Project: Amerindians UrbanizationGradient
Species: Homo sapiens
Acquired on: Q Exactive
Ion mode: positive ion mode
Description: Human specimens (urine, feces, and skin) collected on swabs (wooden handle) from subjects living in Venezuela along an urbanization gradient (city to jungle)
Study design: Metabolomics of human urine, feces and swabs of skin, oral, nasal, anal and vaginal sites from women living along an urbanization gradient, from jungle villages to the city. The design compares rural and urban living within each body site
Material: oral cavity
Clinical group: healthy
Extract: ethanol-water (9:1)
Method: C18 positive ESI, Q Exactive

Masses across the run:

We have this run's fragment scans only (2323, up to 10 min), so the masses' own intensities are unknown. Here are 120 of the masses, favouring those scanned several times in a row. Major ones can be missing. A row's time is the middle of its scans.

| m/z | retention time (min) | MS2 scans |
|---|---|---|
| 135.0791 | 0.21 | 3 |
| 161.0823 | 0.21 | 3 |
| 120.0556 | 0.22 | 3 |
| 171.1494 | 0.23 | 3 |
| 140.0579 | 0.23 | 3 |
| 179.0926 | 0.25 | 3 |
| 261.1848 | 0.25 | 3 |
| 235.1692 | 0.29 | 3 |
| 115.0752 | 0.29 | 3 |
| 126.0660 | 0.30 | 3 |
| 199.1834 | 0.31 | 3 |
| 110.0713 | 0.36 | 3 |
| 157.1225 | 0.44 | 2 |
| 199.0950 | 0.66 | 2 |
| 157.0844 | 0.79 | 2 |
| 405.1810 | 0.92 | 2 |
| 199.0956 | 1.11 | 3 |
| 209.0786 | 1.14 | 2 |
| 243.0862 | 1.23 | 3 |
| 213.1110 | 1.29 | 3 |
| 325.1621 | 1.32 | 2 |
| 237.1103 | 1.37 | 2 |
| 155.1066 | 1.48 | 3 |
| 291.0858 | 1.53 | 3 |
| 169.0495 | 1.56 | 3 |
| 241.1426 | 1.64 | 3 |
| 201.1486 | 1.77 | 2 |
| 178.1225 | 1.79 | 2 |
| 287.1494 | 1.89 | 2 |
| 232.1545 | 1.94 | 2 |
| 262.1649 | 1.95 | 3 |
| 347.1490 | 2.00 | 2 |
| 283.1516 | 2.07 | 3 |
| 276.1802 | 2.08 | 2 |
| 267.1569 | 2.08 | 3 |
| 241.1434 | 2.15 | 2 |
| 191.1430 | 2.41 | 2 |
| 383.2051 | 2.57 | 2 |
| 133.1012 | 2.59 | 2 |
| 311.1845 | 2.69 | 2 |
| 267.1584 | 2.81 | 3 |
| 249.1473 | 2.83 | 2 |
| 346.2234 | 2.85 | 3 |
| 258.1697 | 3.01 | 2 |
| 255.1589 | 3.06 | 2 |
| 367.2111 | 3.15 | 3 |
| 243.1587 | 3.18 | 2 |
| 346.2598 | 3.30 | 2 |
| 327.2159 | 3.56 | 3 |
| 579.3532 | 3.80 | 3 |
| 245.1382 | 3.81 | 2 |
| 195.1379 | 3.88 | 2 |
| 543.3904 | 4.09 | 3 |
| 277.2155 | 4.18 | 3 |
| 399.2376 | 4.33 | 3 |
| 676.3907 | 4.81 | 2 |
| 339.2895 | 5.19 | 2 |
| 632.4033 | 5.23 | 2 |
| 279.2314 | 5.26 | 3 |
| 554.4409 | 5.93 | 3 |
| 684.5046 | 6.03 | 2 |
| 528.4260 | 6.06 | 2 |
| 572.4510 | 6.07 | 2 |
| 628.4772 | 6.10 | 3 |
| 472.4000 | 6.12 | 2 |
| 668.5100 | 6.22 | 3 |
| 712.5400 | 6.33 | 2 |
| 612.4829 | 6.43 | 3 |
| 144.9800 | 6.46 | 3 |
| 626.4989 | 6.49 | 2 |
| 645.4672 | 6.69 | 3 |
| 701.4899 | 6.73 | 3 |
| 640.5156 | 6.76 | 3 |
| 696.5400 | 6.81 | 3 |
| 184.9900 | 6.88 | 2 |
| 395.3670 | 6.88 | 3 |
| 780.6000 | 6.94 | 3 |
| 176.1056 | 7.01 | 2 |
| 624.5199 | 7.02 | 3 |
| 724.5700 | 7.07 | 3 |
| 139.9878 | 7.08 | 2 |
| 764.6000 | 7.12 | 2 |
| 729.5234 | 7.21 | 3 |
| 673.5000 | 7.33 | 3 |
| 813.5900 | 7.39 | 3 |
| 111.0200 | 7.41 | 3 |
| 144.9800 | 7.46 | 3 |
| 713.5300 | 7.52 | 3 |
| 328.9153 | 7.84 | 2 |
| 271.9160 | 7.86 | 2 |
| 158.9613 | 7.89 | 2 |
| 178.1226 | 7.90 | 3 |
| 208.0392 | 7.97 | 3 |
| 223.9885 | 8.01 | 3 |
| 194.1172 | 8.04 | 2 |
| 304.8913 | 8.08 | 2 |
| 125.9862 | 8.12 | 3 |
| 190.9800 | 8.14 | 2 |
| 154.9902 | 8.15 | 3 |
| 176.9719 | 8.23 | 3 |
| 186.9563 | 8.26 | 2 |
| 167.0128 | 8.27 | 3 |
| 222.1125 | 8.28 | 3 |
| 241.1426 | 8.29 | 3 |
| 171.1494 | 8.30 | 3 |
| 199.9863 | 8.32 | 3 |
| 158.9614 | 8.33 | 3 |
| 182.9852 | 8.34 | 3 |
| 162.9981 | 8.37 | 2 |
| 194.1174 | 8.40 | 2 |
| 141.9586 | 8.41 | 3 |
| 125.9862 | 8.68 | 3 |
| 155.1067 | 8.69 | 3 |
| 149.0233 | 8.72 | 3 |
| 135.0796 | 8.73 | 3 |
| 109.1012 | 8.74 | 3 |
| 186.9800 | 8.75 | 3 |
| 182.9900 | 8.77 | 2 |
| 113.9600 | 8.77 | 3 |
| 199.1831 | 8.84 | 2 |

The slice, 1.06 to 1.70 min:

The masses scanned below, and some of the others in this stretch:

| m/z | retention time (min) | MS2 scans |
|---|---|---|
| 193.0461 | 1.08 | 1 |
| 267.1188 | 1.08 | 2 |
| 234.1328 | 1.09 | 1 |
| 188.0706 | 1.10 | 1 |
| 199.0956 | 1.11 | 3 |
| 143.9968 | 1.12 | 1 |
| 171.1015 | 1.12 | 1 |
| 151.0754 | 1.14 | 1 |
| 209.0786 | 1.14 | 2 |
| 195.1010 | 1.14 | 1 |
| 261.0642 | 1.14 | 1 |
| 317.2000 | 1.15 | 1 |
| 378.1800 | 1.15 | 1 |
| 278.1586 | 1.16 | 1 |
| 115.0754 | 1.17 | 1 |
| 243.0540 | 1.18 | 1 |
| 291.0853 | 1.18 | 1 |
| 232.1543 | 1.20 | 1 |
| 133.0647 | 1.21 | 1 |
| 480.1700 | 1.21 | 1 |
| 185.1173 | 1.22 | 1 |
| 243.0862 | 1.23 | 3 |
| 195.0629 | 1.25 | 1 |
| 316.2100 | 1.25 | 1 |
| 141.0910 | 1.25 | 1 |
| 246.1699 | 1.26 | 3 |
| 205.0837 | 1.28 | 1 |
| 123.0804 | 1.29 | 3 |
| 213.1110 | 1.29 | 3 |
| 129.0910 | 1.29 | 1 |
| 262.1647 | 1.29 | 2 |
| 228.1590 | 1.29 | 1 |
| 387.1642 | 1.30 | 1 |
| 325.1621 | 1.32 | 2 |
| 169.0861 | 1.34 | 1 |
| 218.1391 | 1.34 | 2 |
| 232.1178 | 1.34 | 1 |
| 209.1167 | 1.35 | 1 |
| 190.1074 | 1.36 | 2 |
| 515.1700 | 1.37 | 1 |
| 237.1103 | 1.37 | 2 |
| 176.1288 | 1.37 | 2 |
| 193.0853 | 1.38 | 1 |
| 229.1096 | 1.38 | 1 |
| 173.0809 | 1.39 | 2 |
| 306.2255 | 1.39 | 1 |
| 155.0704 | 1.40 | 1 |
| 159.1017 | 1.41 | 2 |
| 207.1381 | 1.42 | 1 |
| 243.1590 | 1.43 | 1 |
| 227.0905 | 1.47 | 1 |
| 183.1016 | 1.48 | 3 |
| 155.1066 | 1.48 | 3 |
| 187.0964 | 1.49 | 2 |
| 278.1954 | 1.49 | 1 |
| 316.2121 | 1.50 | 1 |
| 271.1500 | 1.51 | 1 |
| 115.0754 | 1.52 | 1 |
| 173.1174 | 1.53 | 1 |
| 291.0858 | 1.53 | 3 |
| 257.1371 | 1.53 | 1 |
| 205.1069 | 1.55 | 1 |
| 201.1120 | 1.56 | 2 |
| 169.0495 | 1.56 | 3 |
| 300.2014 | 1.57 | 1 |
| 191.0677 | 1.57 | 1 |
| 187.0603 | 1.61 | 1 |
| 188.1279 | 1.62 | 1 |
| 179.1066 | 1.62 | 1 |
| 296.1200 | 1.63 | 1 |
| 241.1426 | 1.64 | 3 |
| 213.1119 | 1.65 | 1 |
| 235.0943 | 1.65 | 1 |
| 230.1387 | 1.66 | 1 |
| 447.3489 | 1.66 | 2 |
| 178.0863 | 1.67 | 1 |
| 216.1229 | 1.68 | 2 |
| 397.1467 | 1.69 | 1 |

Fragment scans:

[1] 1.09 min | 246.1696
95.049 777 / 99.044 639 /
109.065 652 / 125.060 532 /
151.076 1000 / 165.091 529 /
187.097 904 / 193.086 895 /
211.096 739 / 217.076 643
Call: The ion is C12H24NO4+. (p = 0.97).
Annotated peaks: 95.049 C6H7O+ | 99.044 C5H7O2+ | 109.065 C7H9O+ | 125.060 C7H9O2+ | 151.076 C9H11O2+ | 165.091 C10H13O2+ | 187.097 C9H15O4+

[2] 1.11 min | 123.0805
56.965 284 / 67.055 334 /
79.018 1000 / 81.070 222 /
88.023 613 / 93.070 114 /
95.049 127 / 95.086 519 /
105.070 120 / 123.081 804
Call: Ion C8H11O+, likely [M+H]+ of C8H10O; structure open. (p = 0.85).
Annotated peaks: 67.055 C5H7+ | 79.018 C5H3O+ | 81.070 C6H9+ | 93.070 C7H9+ | 95.049 C6H7O+ | 95.086 C7H11+ | 105.070 C8H9+

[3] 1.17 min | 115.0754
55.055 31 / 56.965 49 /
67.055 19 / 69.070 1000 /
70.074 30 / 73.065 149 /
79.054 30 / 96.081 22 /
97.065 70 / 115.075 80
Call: Ion C6H11O2+, likely [M+H]+ of C6H10O2; structure open. (p = 0.95). Class: Lactones.
Annotated peaks: 69.070 C5H9+ | 73.065 C4H9O+ | 97.065 C6H9O+ | 115.075 C6H11O2+ precursor

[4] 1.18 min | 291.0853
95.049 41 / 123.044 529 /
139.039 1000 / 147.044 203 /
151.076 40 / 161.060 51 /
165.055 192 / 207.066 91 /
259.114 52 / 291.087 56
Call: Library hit: epicatechin; C15H14O6; [M+H]+; c1(O)cc(C2Oc3cc(O)cc(O)c3CC2O)ccc1O. Could also be 3`,4,4`,5,7-Pentahydroxyflavan (Oc1cc(O)c2c(c1)OC(c1ccc(O)c(O)c1)CC2O). Belongs to Flavonoids.
Annotated peaks: 95.049 C6H7O+ | 123.044 C7H7O2+ | 139.039 C7H7O3+ | 147.044 C9H7O2+ | 161.060 C10H9O2+ | 165.055 C9H9O3+ | 207.066 C11H11O4+ | 291.087 C15H15O6+ precursor

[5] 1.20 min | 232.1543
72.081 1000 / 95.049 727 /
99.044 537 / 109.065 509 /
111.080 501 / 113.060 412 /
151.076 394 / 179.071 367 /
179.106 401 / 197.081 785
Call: The ion is C11H22NO4+. (p = 0.90).
Annotated peaks: 95.049 C6H7O+ | 99.044 C5H7O2+ | 109.065 C7H9O+ | 111.080 C7H11O+ | 113.060 C6H9O2+ | 151.076 C9H11O2+ | 179.106 C11H15O2+

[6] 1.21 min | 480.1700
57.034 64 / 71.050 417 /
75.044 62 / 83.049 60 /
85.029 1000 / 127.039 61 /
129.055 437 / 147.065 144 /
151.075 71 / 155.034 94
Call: Ion C19H30NO13+, likely [M+NH4]+ of C19H26O13; structure open. (p = 1.00). Class: Organooxygen compounds.
Annotated peaks: 57.034 C3H5O+ | 71.050 C4H7O+ | 75.044 C3H7O2+ | 83.049 C5H7O+ | 85.029 C4H5O2+ | 127.039 C6H7O3+ | 129.055 C6H9O3+ | 147.065 C6H11O4+ | 151.075 C9H11O2+ | 155.034 C7H7O4+

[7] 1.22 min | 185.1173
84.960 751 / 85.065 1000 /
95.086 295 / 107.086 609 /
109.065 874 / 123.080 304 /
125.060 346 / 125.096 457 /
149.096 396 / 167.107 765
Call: Ion C10H17O3+, likely [M+H]+ of C10H16O3; structure open. (p = 0.88).
Possible structures for C10H16O3 [M+H]+ (probability): 14% 3-isopropenyl-6-oxoheptanoic acid, C=C(C)C(CCC(C)=O)CC(=O)O | 86% other
Annotated peaks: 85.065 C5H9O+ | 95.086 C7H11+ | 107.086 C8H11+ | 109.065 C7H9O+ | 125.060 C7H9O2+ | 167.107 C10H15O2+

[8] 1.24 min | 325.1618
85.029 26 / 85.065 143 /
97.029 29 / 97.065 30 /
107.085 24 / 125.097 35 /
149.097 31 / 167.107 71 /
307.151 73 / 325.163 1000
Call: Best ion formula, uncertain: C15H26NaO6+. This scan alone may not settle the call. (p = 0.79).
Annotated peaks: 85.029 C4H5O2+ | 85.065 C5H9O+ | 97.029 C5H5O2+ | 97.065 C6H9O+ | 107.085 C8H11+ | 167.107 C10H15O2+ | 307.151 C15H24NaO5+ | 325.163 C15H26NaO6+ precursor

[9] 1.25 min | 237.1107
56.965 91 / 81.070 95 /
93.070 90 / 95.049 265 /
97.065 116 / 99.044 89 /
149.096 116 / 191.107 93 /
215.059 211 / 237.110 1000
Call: Fragments with one fitting formula: 95.049 C6H7O+, 93.070 C7H9+, 81.070 C6H9+.

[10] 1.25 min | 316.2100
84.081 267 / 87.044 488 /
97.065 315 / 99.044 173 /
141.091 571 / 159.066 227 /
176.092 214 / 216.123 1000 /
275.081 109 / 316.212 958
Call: Best ion formula, uncertain: C16H30NO5+. (p = 0.73).
Possible structures for C16H29NO5 [M+H]+ (probability): 20% COC(=O)CCC(=O)OCCN1C(C)(C)CC(O)CC1(C)C | 11% C=C(CC(=O)OC)OOCCN1C(C)(C)CC(O)CC1(C)C | 69% other
Annotated peaks: 84.081 C5H10N+ | 87.044 C4H7O2+ | 97.065 C6H9O+ | 99.044 C5H7O2+ | 141.091 C8H13O2+ | 159.066 C7H11O4+ | 176.092 C7H14NO4+ | 216.123 C10H18NO4+ | 316.212 C16H30NO5+ precursor

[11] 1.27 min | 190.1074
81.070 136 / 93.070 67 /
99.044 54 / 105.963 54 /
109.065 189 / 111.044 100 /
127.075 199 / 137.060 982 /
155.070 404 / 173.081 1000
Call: The ion is C8H16NO4+. (p = 1.00).
Annotated peaks: 81.070 C6H9+ | 93.070 C7H9+ | 99.044 C5H7O2+ | 109.065 C7H9O+ | 111.044 C6H7O2+ | 127.075 C7H11O2+ | 137.060 C8H9O2+ | 155.070 C8H11O3+ | 173.081 C8H13O4+

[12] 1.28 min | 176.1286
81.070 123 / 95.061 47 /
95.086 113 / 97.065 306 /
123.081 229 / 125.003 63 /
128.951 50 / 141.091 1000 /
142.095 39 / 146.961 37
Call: Ion C8H18NO3+, likely [M+NH4]+ of C8H14O3; structure open. (p = 0.96).
Possible structures for C8H14O3 [M+NH4]+ (probability): 5% 5-ethyl-5-[(1R)-1-hydroxyethyl]oxolan-2-one, CCC1(C(C)O)CCC(=O)O1 | 5% 4-ethyl-5-oxohexanoic acid, CCC(CCC(=O)O)C(C)=O | 4% 6-(1-hydroxyethyl)-5-methyloxan-2-one, CC(O)C1OC(=O)CCC1C | 86% other
Annotated peaks: 81.070 C6H9+ | 95.086 C7H11+ | 97.065 C6H9O+ | 141.091 C8H13O2+

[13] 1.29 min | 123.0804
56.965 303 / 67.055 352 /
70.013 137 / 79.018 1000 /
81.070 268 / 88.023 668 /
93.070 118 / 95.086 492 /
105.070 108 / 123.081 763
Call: Ion C8H11O+, likely [M+H]+ of C8H10O; structure open. (p = 0.85).
Annotated peaks: 67.055 C5H7+ | 79.018 C5H3O+ | 81.070 C6H9+ | 93.070 C7H9+ | 95.086 C7H11+ | 105.070 C8H9+

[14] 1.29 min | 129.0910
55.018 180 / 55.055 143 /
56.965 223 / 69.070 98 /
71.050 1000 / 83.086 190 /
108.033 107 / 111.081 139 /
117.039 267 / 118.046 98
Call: Ion C7H13O2+, likely [M+H]+ of C7H12O2; structure open. (p = 0.94).
Annotated peaks: 55.018 C3H3O+ | 55.055 C4H7+ | 69.070 C5H9+ | 71.050 C4H7O+ | 83.086 C6H11+ | 111.081 C7H11O+

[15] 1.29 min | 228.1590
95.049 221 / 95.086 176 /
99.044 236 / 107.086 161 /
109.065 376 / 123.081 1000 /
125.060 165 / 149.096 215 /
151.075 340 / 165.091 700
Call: Ion C12H22NO3+, likely [M+NH4]+ of C12H18O3; structure open. (p = 0.91).
Annotated peaks: 95.049 C6H7O+ | 95.086 C7H11+ | 99.044 C5H7O2+ | 107.086 C8H11+ | 109.065 C7H9O+ | 125.060 C7H9O2+ | 151.075 C9H11O2+ | 165.091 C10H13O2+

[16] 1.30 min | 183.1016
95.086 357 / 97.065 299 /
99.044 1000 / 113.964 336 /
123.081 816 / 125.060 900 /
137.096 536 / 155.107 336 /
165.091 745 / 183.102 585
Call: The ion is C10H15O3+. (p = 1.00).
Annotated peaks: 95.086 C7H11+ | 97.065 C6H9O+ | 99.044 C5H7O2+ | 125.060 C7H9O2+ | 137.096 C9H13O+ | 155.107 C9H15O2+ | 165.091 C10H13O2+ | 183.102 C10H15O3+ precursor

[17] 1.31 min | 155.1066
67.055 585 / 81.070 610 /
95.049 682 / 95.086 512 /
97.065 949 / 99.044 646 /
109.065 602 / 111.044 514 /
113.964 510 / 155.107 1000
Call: The ion is C9H15O2+. (p = 1.00).
Annotated peaks: 67.055 C5H7+ | 81.070 C6H9+ | 95.049 C6H7O+ | 95.086 C7H11+ | 97.065 C6H9O+ | 99.044 C5H7O2+ | 109.065 C7H9O+ | 111.044 C6H7O2+ | 155.107 C9H15O2+ precursor

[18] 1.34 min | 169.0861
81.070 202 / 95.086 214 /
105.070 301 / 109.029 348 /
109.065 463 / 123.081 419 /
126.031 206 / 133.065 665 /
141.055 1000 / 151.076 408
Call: The ion is C9H13O3+. (p = 1.00).
Annotated peaks: 81.070 C6H9+ | 95.086 C7H11+ | 105.070 C8H9+ | 109.029 C6H5O2+ | 109.065 C7H9O+ | 126.031 C6H6O3+• | 133.065 C9H9O+ | 141.055 C7H9O3+ | 151.076 C9H11O2+

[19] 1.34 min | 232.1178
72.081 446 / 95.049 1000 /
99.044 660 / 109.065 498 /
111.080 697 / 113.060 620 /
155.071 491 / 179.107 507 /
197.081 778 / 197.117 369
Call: The ion is C10H18NO5+. (p = 1.00).
Annotated peaks: 95.049 C6H7O+ | 99.044 C5H7O2+ | 109.065 C7H9O+ | 111.080 C7H11O+ | 113.060 C6H9O2+ | 155.071 C8H11O3+ | 197.081 C10H13O4+

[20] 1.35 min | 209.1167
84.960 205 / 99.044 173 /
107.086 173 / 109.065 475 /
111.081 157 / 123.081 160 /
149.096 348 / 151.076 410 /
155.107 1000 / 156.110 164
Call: The ion is C12H17O3+. (p = 1.00).
Annotated peaks: 99.044 C5H7O2+ | 107.086 C8H11+ | 109.065 C7H9O+ | 111.081 C7H11O+ | 151.076 C9H11O2+ | 155.107 C9H15O2+

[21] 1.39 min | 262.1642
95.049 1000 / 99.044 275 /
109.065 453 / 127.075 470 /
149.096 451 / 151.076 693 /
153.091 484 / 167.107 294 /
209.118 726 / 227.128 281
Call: Ion C12H24NO5+, likely [M+NH4]+ of C12H20O5; structure open. (p = 0.98).
Annotated peaks: 95.049 C6H7O+ | 99.044 C5H7O2+ | 109.065 C7H9O+ | 127.075 C7H11O2+ | 151.076 C9H11O2+ | 167.107 C10H15O2+ | 209.118 C12H17O3+ | 227.128 C12H19O4+

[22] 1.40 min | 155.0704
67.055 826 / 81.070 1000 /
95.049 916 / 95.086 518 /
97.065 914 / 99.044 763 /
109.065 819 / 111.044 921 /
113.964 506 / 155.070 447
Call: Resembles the [M+H]+ spectrum of 2-(hydroxymethyl)benzoic acid (O=C(O)c1ccccc1CO, m/z 153.0546); the precursor differs by +H2. That gives C8H10O3 ([M+H]+). The formula is firmer than the structure.
Annotated peaks: 67.055 C5H7+ | 81.070 C6H9+ | 95.049 C6H7O+ | 97.065 C6H9O+ | 99.044 C5H7O2+ | 109.065 C7H9O+ | 111.044 C6H7O2+ | 155.070 C8H11O3+ precursor

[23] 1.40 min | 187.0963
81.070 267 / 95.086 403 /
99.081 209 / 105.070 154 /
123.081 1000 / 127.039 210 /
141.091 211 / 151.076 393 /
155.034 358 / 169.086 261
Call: The ion is C9H15O4+. (p = 1.00).
Annotated peaks: 81.070 C6H9+ | 95.086 C7H11+ | 99.081 C6H11O+ | 105.070 C8H9+ | 127.039 C6H7O3+ | 141.091 C8H13O2+ | 151.076 C9H11O2+ | 169.086 C9H13O3+

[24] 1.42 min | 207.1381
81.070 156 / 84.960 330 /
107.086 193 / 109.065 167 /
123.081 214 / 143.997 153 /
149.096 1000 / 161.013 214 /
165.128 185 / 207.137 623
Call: Ion C13H19O2+, likely [M+H]+ of C13H18O2; structure open. (p = 0.93).
Annotated peaks: 81.070 C6H9+ | 107.086 C8H11+ | 109.065 C7H9O+ | 165.128 C11H17O+ | 207.137 C13H19O2+ precursor

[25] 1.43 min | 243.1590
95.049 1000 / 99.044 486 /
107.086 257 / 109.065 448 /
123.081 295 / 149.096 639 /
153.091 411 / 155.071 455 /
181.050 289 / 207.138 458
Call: Ion C13H23O4+, likely [M+H]+ of C13H22O4; structure open. (p = 0.80).
Annotated peaks: 95.049 C6H7O+ | 99.044 C5H7O2+ | 107.086 C8H11+ | 109.065 C7H9O+ | 155.071 C8H11O3+ | 207.138 C13H19O2+

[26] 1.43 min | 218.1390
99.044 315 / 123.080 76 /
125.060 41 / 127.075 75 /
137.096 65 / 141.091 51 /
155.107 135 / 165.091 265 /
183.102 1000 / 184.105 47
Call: Ion C10H20NO4+, likely [M+NH4]+ of C10H16O4; structure open. (p = 0.99).
Possible structures for C10H16O4 [M+NH4]+ (probability): 18% 6,9-dioxo-decanoic acid, CC(=O)CCC(=O)CCCCC(=O)O | 82% other
Annotated peaks: 99.044 C5H7O2+ | 125.060 C7H9O2+ | 127.075 C7H11O2+ | 137.096 C9H13O+ | 141.091 C8H13O2+ | 155.107 C9H15O2+ | 165.091 C10H13O2+ | 183.102 C10H15O3+

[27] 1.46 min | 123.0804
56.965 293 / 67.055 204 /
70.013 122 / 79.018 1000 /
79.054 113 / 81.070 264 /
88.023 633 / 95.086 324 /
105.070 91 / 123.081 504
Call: Ion C8H11O+, likely [M+H]+ of C8H10O; structure open. (p = 0.96).
Annotated peaks: 67.055 C5H7+ | 79.018 C5H3O+ | 79.054 C6H7+ | 81.070 C6H9+ | 95.086 C7H11+ | 105.070 C8H9+

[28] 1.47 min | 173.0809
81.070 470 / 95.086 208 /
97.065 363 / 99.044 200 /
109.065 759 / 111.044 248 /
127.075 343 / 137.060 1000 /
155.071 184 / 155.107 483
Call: The ion is C8H13O4+. (p = 0.99).
Annotated peaks: 81.070 C6H9+ | 95.086 C7H11+ | 97.065 C6H9O+ | 99.044 C5H7O2+ | 109.065 C7H9O+ | 111.044 C6H7O2+ | 127.075 C7H11O2+ | 137.060 C8H9O2+ | 155.071 C8H11O3+

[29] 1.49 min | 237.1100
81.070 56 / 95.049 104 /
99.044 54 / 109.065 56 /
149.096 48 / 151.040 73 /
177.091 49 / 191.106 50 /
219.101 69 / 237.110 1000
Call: The ion is C11H18NaO4+. Another ion of the same compound would help confirm this. (p = 0.98).
Annotated peaks: 81.070 C6H9+ | 95.049 C6H7O+ | 99.044 C5H7O2+ | 109.065 C7H9O+ | 177.091 C11H13O2+ | 237.110 C11H18NaO4+ precursor

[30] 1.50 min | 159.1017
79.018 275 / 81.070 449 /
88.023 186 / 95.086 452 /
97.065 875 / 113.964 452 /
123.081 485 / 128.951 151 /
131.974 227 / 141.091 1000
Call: This mass peaks at the same time as that of scan 12, and the two masses fit one molecule, C8H14O3, as [M+NH4]+ there and [M+H]+ here. That would make the ion C8H15O3+.
Annotated peaks: 79.018 C5H3O+ | 81.070 C6H9+ | 95.086 C7H11+ | 97.065 C6H9O+ | 141.091 C8H13O2+

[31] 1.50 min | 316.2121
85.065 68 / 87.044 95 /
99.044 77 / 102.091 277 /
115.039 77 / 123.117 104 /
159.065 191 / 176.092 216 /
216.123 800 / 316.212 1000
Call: Tentatively COC(=O)CCC(=O)OCCN1C(C)(C)CC(O)CC1(C)C (C16H29NO5, [M+H]+). (p = 0.63).
Possible structures for C16H29NO5 [M+H]+ (probability): 63% COC(=O)CCC(=O)OCCN1C(C)(C)CC(O)CC1(C)C | 6% C=C(CC(=O)OC)OOCCN1C(C)(C)CC(O)CC1(C)C | 3% COC(=O)CCC(=O)OCCN1C(C)(C)CCC(O)C1(C)C | 28% other
Annotated peaks: 85.065 C5H9O+ | 87.044 C4H7O2+ | 99.044 C5H7O2+ | 102.091 C5H12NO+ | 115.039 C5H7O3+ | 123.117 C9H15+ | 159.065 C7H11O4+ | 176.092 C7H14NO4+ | 216.123 C10H18NO4+ | 316.212 C16H30NO5+ precursor

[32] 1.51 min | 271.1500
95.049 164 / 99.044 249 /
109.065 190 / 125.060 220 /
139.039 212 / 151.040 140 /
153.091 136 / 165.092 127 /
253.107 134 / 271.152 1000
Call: Unassigned.

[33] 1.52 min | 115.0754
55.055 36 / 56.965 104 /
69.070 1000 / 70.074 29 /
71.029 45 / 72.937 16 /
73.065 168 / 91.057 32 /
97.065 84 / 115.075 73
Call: Ion C6H11O2+, likely [M+H]+ of C6H10O2; structure open. (p = 0.96). Class: Lactones.
Possible structures for C6H10O2 [M+H]+ (probability): 26% Caprolactone, O=C1CCCCCO1 | 5% 5-Hexanolide, CC1CCCC(=O)O1 | 4% Gamma-Caprolactone, CCC1CCC(=O)O1 | 65% other
Annotated peaks: 69.070 C5H9+ | 73.065 C4H9O+ | 97.065 C6H9O+ | 115.075 C6H11O2+ precursor

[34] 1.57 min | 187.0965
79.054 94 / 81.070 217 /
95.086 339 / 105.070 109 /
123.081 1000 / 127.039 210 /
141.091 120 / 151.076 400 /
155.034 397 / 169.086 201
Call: Ion C9H15O4+, likely [M+H]+ of C9H14O4; structure open. (p = 0.88).
Annotated peaks: 79.054 C6H7+ | 81.070 C6H9+ | 95.086 C7H11+ | 105.070 C8H9+ | 127.039 C6H7O3+ | 141.091 C8H13O2+ | 151.076 C9H11O2+ | 169.086 C9H13O3+

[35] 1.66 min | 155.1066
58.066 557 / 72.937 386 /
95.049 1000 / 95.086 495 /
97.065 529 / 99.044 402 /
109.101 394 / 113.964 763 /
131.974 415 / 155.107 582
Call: Ion C9H15O2+, likely [M+H]+ of C9H14O2; structure open. (p = 0.87).
Annotated peaks: 95.049 C6H7O+ | 95.086 C7H11+ | 97.065 C6H9O+ | 99.044 C5H7O2+ | 109.101 C8H13+ | 155.107 C9H15O2+ precursor

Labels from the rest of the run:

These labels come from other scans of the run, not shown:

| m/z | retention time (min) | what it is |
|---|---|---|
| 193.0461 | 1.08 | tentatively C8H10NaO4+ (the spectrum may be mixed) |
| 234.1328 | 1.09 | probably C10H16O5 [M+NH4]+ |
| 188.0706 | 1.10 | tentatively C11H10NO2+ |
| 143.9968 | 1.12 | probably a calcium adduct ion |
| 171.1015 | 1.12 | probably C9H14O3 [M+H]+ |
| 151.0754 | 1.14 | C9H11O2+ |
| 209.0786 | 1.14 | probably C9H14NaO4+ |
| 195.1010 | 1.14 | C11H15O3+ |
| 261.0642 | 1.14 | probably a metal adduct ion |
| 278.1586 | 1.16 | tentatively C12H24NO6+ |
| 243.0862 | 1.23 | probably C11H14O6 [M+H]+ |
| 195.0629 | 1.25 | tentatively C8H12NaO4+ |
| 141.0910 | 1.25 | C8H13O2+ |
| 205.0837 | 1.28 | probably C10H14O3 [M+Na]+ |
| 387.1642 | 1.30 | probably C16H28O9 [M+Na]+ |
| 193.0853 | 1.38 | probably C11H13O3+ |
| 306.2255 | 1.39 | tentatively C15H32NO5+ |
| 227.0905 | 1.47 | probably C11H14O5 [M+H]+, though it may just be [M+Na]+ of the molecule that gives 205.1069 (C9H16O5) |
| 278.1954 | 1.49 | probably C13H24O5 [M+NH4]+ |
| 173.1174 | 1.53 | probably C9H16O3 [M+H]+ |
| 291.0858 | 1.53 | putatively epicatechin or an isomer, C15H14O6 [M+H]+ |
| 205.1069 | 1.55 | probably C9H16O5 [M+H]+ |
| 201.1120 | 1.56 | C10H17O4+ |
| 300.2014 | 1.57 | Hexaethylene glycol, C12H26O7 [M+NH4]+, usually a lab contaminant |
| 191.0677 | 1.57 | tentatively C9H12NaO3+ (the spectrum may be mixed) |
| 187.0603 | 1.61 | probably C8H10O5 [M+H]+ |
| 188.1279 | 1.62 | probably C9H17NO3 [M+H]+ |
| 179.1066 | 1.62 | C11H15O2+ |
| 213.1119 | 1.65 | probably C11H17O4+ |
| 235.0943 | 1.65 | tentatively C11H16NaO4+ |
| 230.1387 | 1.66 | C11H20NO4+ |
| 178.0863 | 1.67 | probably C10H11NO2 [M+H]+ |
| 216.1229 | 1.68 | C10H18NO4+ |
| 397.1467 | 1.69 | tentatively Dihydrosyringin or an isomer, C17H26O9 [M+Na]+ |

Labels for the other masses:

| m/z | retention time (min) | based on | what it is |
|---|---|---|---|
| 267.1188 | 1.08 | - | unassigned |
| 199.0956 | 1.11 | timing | probably [M+H-H2O]+ of the molecule that gives 234.1328 (C10H16O5) |
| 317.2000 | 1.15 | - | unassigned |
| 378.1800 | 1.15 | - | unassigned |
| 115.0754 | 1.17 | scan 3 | probably C6H10O2 [M+H]+ |
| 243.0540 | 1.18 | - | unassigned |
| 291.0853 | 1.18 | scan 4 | putatively epicatechin or an isomer, C15H14O6 [M+H]+ |
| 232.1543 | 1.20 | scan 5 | C11H22NO4+ |
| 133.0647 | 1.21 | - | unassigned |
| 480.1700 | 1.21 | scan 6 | probably C19H26O13 [M+NH4]+ |
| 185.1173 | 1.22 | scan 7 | probably C10H16O3 [M+H]+ |
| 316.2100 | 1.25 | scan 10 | tentatively C16H30NO5+ |
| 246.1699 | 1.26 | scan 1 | C12H24NO4+ |
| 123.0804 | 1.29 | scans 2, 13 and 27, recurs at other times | probably C8H10O [M+H]+ (perhaps background, or a peak's tail) |
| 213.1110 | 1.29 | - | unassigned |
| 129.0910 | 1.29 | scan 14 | probably C7H12O2 [M+H]+ |
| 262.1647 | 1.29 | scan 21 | probably C12H20O5 [M+NH4]+ |
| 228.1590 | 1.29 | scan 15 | probably C12H18O3 [M+NH4]+ |
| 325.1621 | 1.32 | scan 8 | tentatively C15H26NaO6+ |
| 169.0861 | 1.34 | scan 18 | C9H13O3+ |
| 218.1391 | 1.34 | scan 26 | probably C10H16O4 [M+NH4]+ |
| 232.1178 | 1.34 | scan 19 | C10H18NO5+ |
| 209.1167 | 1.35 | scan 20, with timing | probably [M+H-2H2O]+ of the molecule that gives 262.1647 (C12H20O5) |
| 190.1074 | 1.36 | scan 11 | C8H16NO4+ |
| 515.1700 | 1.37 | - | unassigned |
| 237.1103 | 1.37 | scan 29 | probably C11H18NaO4+ |
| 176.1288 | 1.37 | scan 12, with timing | probably [M+NH4]+ of the molecule that gives 159.1017 (C8H14O3) |
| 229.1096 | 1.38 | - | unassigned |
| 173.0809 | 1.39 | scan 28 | C8H13O4+ |
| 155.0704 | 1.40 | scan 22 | probably C8H10O3 [M+H]+ |
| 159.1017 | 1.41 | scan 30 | probably C8H14O3 [M+H]+ |
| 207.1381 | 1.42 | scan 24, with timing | probably [M+H-2H2O]+ of the molecule that gives 243.1590 (C13H22O4) |
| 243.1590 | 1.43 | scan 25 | probably C13H22O4 [M+H]+ |
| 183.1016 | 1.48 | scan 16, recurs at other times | C10H15O3+ (perhaps background, or a peak's tail) |
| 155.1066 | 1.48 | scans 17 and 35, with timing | probably [M+H-H2O]+ of the molecule that gives 173.1174 (C9H16O3) |
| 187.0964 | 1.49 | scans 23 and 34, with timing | probably [M+H-H2O]+ of the molecule that gives 205.1069 (C9H16O5) |
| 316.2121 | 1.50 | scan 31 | tentatively COC(=O)CCC(=O)OCCN1C(C)(C)CC(O)CC1(C)C, C16H29NO5 [M+H]+, usually a lab contaminant |
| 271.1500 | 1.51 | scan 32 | unassigned |
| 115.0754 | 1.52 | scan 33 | probably C6H10O2 [M+H]+ |
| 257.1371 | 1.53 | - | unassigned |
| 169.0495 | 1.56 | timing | probably [M+H-H2O]+ of the molecule that gives 187.0603 (C8H10O5) |
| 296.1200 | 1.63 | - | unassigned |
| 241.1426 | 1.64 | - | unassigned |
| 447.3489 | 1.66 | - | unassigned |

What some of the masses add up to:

- At 1.09 min, 2 masses probably come from one molecule, C10H16O5: 234.1328 [M+NH4]+ and 199.0956 [M+H-H2O]+.
- At 1.29 min, 2 masses probably come from one molecule, C12H20O5: 262.1647 [M+NH4]+ and 209.1167 [M+H-2H2O]+.
- At 1.41 min, 2 masses probably come from one molecule, C8H14O3: 159.1017 [M+H]+ and 176.1288 [M+NH4]+.
- At 1.43 min, 2 masses probably come from one molecule, C13H22O4: 243.1590 [M+H]+ and 207.1381 [M+H-2H2O]+.
- At 1.53 min, 2 masses probably come from one molecule, C9H16O3: 173.1174 [M+H]+ and 155.1066 [M+H-H2O]+.
- At 1.55 min, 2 masses probably come from one molecule, C9H16O5: 205.1069 [M+H]+ and 187.0964 [M+H-H2O]+.
- At 1.61 min, 2 masses probably come from one molecule, C8H10O5: 187.0603 [M+H]+ and 169.0495 [M+H-H2O]+.